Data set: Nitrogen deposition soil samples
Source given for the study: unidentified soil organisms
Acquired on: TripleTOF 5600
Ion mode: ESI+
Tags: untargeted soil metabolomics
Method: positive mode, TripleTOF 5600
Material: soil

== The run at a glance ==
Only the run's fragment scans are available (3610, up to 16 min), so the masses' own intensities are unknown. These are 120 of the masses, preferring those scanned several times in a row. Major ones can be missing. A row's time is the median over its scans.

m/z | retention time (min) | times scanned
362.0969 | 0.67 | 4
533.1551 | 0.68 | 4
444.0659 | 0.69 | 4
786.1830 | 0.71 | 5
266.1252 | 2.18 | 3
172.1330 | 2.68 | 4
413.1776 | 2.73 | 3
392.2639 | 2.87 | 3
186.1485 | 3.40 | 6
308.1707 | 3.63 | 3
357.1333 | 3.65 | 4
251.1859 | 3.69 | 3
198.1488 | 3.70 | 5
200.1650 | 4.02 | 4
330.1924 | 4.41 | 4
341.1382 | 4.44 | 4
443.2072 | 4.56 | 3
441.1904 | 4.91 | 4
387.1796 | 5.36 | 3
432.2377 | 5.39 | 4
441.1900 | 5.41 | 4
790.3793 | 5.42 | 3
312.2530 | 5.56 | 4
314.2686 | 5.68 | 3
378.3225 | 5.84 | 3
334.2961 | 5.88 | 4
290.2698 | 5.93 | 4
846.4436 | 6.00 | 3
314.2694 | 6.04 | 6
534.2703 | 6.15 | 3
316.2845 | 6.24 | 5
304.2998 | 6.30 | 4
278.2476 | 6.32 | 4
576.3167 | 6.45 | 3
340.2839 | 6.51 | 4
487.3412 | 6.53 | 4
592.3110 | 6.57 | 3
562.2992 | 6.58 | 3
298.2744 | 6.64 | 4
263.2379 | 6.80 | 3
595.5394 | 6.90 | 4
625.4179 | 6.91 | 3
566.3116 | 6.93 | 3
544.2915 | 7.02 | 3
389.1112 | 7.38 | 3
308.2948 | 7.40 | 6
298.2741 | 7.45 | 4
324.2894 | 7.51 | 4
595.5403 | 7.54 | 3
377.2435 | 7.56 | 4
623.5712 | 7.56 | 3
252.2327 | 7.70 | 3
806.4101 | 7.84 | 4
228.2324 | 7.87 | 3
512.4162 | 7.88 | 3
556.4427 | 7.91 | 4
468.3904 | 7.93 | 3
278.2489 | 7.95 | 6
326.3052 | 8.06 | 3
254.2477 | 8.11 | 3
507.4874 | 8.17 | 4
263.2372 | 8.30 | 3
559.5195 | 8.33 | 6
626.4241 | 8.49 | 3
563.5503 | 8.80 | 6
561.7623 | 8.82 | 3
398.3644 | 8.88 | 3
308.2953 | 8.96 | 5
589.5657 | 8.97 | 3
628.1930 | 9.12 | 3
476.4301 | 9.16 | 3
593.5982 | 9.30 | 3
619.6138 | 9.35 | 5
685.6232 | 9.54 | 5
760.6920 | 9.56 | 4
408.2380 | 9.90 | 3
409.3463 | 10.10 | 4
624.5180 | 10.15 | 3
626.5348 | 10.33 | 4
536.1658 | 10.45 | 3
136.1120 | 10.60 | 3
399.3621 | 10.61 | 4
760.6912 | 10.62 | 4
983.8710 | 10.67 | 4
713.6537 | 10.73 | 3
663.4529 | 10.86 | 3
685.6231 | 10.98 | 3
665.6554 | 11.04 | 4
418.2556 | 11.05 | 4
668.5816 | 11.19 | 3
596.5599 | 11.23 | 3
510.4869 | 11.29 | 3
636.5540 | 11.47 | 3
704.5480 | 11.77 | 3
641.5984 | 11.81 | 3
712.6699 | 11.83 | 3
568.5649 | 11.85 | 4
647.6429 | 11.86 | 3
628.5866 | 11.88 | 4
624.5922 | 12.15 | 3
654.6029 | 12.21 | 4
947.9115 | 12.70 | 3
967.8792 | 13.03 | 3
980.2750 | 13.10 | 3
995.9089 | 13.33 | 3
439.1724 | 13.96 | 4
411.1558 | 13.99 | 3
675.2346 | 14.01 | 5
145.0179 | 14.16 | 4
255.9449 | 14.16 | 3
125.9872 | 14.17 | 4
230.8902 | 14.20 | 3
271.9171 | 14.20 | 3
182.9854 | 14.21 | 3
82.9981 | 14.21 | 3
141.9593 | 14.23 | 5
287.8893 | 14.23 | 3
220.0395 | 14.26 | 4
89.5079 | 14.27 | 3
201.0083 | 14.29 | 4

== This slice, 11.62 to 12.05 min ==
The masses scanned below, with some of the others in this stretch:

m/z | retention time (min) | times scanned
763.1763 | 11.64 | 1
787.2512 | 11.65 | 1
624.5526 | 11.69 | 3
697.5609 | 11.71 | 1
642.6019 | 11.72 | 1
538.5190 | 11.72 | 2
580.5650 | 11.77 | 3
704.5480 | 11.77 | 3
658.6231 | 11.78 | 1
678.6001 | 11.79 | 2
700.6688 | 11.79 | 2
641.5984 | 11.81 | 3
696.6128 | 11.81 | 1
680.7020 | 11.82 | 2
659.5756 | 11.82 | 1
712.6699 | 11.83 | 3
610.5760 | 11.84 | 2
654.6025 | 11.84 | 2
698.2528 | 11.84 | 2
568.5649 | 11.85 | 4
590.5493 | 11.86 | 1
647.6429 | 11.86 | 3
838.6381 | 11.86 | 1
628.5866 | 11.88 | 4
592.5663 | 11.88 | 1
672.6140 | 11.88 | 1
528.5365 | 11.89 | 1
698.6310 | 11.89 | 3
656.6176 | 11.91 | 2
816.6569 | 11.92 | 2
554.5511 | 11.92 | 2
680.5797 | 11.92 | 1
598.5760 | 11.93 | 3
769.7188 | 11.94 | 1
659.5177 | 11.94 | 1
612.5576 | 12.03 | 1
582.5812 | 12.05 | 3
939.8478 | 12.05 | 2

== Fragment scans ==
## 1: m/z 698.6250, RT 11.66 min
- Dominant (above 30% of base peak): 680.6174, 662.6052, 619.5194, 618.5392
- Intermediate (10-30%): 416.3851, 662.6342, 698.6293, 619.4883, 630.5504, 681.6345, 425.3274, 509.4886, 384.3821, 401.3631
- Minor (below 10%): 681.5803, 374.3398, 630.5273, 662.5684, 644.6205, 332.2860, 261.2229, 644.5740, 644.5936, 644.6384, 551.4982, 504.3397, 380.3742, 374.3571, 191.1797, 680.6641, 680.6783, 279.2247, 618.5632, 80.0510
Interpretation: Ion formula probably C42H84NO6+. A better scan would help confirm this.
Peak formulas, by exact mass:
261.2229: C18H29O+
374.3398: C25H44NO+
384.3821: C24H50NO2+
401.3631: C24H49O4+
509.4886: C33H65O3+
551.4982: C35H67O4+
644.5936: C42H78NO3+
644.6205: C39H82NO5+
662.6052: C42H80NO4+
680.6174: C42H82NO5+
698.6293: precursor

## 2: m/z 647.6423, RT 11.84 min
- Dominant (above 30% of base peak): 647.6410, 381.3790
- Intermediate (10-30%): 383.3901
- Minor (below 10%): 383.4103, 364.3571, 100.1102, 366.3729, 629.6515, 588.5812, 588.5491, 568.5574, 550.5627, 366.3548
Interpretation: Ion formula probably C42H83N2O2+. A better scan would help confirm this.

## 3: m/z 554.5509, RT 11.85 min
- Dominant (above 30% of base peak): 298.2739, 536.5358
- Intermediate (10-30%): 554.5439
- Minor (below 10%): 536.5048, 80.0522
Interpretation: A weak lead: Cer 35:0;O2, C35H71NO3, [M+H]+.
Peak formulas, by exact mass:
298.2739: C18H36NO2+
536.5358: C35H70NO2+

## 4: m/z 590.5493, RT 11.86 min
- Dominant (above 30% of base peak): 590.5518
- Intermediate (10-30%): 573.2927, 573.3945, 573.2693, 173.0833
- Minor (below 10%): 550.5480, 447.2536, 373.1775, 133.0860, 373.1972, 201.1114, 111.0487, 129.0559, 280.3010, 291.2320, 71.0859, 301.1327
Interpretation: The ion is C36H73NNaO3+. Another ion of the same compound would help confirm this.

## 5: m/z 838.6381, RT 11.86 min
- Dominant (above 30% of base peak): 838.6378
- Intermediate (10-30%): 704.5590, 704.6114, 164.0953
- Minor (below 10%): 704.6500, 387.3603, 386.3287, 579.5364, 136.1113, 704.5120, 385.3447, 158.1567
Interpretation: A weak lead: HexCer 40:1;O4, C46H89NO10, [M+Na]+. Another ion of the same compound would help confirm this.
Peak formulas, by exact mass:
136.1113: C9H14N+
386.3287: C22H44NO4+
704.6114: C42H83NNaO5+
838.6378: precursor

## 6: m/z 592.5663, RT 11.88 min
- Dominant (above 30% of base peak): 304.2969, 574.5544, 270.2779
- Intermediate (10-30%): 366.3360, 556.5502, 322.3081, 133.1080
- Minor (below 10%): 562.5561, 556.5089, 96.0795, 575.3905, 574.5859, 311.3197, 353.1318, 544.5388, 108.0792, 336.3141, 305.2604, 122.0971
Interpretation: The ion is C38H74NO3+.
Peak formulas, by exact mass:
96.0795: C6H10N+
270.2779: C17H36NO+
322.3081: C21H40NO+
366.3360: C23H44NO2+
556.5502: C38H70NO+
562.5561: C37H72NO2+
574.5544: C38H72NO2+

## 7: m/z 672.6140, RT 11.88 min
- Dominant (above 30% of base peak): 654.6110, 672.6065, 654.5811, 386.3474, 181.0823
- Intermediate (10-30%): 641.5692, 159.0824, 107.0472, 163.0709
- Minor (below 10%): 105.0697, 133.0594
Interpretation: Losses from the precursor: CH5N to 641.5692. Small ions: 105.0697 C8H9+.

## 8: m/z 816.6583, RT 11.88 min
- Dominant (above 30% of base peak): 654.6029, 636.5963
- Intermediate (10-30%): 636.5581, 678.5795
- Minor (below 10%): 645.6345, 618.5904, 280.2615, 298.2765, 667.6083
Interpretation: Appears at about the same time as scan 5, and the two masses fit one molecule, C46H89NO10, as [M+Na]+ there and [M+H]+ here. A weak lead: HexCer 40:1;O4, C46H89NO10, [M+H]+.
Peak formulas, by exact mass:
280.2615: C18H34NO+
298.2765: C18H36NO2+
636.5581: C39H74NO5+
636.5963: C40H78NO4+
654.6029: C40H80NO5+

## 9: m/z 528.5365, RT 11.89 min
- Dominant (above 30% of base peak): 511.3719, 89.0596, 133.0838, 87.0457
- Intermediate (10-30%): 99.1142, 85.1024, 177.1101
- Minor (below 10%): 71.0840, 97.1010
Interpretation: Small ions: 97.1010 C7H13+, 89.0596 C4H9O2+, 85.1024 C6H13+, 71.0840 C5H11+.

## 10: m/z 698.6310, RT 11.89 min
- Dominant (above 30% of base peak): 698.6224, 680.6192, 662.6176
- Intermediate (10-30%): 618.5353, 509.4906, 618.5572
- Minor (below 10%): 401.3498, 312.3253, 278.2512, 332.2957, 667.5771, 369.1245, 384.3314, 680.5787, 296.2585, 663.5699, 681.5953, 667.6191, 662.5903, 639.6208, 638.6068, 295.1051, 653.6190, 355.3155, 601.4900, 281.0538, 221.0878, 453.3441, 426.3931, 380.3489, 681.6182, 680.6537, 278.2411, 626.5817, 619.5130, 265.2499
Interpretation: Ion formula probably C42H84NO6+.
Peak formulas, by exact mass:
296.2585: C18H34NO2+
312.3253: C20H42NO+
332.2957: C22H38NO+
380.3489: C24H46NO2+
426.3931: C26H52NO3+
509.4906: C33H65O3+
626.5817: C42H76NO2+
638.6068: C40H80NO4+
680.6192: C42H82NO5+
698.6224: precursor

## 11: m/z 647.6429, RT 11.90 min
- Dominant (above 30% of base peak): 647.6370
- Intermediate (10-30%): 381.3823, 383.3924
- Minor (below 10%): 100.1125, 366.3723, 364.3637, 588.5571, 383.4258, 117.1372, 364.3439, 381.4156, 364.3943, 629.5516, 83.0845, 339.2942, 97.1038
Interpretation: Small ions: 117.1372 C6H17N2+, 100.1125 C6H14N+, 83.0845 C6H11+.

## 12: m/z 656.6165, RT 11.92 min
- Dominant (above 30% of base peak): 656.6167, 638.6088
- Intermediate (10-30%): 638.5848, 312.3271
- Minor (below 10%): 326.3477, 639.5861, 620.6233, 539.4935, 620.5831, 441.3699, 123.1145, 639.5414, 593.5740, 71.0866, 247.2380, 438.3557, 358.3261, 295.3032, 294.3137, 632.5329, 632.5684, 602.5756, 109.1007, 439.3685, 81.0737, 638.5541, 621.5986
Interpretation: Ion formula probably C40H82NO5+.
Peak formulas, by exact mass:
71.0866: C5H11+
109.1007: C8H13+
294.3137: C20H40N+
312.3271: C20H42NO+
602.5756: C36H76NO5+
638.6088: C40H80NO4+
656.6167: precursor

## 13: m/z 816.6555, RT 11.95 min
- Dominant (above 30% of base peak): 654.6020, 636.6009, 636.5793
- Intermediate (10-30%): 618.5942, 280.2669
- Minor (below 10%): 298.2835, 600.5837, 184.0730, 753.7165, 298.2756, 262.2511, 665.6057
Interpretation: Comes out with scan 5, and together they fit one molecule, C46H89NO10, as [M+Na]+ there and [M+H]+ here. The ion is then C46H90NO10+.
Peak formulas, by exact mass:
618.5942: C44H76N+
654.6020: C40H80NO5+

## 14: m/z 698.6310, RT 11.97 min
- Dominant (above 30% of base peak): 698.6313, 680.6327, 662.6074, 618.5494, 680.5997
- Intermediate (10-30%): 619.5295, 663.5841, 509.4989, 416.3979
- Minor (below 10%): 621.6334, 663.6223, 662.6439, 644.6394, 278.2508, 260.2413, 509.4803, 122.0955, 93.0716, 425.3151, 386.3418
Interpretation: Ion formula probably C42H84NO6+. A better scan would help confirm this.

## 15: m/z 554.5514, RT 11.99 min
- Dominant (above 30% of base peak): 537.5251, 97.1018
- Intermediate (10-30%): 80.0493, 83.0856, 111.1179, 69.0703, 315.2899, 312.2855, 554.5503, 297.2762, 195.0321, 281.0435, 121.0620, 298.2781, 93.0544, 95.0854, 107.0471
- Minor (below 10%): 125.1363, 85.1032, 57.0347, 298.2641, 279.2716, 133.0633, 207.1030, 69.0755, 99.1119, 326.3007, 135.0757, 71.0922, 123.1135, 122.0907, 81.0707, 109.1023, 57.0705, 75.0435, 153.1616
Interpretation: Ion formula probably C35H72NO3+.
Peak formulas, by exact mass:
57.0347: C3H5O+
57.0705: C4H9+
69.0703: C5H9+
75.0435: C3H7O2+
81.0707: C6H9+
83.0856: C6H11+
93.0544: C3H9O3+
95.0854: C7H11+
97.1018: C7H13+
109.1023: C8H13+
111.1179: C8H15+
297.2762: C19H37O2+
315.2899: C19H39O3+
537.5251: C35H69O3+
554.5503: precursor

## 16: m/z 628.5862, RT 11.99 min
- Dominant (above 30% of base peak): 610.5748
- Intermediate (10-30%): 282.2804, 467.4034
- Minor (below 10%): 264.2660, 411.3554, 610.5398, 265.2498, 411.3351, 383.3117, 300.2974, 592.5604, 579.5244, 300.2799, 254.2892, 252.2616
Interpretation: A weak lead: Cer 38:0;O4, C38H77NO5, [M+H]+. A better scan would help confirm this.
Peak formulas, by exact mass:
282.2804: C18H36NO+
610.5748: C38H76NO4+

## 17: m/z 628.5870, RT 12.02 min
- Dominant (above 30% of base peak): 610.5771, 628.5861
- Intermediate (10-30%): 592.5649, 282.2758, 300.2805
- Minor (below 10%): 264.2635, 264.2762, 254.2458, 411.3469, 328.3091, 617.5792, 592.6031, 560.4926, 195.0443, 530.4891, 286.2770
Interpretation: A weak lead: Cer 38:0;O4, C38H77NO5, [M+H]+.
Peak formulas, by exact mass:
254.2458: C16H32NO+
592.5649: C38H74NO3+
610.5771: C38H76NO4+
628.5861: precursor

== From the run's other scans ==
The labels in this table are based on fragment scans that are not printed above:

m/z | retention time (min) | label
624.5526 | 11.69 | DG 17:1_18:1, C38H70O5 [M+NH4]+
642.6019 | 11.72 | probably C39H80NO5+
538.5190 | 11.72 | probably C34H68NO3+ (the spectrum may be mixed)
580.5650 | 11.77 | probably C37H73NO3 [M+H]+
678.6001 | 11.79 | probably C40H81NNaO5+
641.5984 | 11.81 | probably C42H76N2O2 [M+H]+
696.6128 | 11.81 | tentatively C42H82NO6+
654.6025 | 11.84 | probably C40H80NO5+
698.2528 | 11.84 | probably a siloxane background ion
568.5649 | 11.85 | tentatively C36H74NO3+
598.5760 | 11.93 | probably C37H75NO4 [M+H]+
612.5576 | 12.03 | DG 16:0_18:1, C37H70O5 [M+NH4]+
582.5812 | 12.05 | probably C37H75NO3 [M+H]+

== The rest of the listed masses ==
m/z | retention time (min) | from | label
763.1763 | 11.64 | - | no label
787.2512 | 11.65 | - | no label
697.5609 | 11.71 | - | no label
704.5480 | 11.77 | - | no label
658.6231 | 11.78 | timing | probably [M+NH4]+ of the molecule that gives 641.5984 (C42H76N2O2)
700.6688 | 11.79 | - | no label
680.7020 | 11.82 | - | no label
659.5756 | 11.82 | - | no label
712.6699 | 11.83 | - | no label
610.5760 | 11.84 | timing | probably [M+H-H2O]+ of the molecule that gives 628.5866 (tentatively Cer 38:0;O4)
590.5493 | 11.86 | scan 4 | probably C36H73NNaO3+
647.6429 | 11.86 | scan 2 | tentatively C42H83N2O2+
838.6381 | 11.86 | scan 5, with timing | probably [M+Na]+ of the molecule that gives 816.6569 (tentatively HexCer 40:1;O4)
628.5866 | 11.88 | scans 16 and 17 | tentatively Cer 38:0;O4, C38H77NO5 [M+H]+
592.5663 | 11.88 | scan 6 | C38H74NO3+
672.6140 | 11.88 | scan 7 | no label
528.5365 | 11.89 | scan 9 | no label
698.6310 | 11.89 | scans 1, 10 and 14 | tentatively C42H84NO6+
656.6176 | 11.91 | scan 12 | tentatively C40H82NO5+
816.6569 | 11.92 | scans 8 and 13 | tentatively HexCer 40:1;O4, C46H89NO10 [M+H]+
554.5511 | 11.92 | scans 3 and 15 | tentatively Cer 35:0;O2, C35H71NO3 [M+H]+
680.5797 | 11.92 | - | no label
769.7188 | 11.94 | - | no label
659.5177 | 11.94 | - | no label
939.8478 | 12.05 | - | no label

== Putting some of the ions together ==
- At 11.81 min, 2 masses probably come from one molecule, C42H76N2O2: 641.5984 [M+H]+ and 658.6231 [M+NH4]+.
- At 11.88 min, 2 masses probably come from one molecule, tentatively Cer 38:0;O4 (C38H77NO5): 628.5866 [M+H]+ and 610.5760 [M+H-H2O]+.
- At 11.92 min, 2 masses probably come from one molecule, tentatively HexCer 40:1;O4 (C46H89NO10): 816.6569 [M+H]+ and 838.6381 [M+Na]+.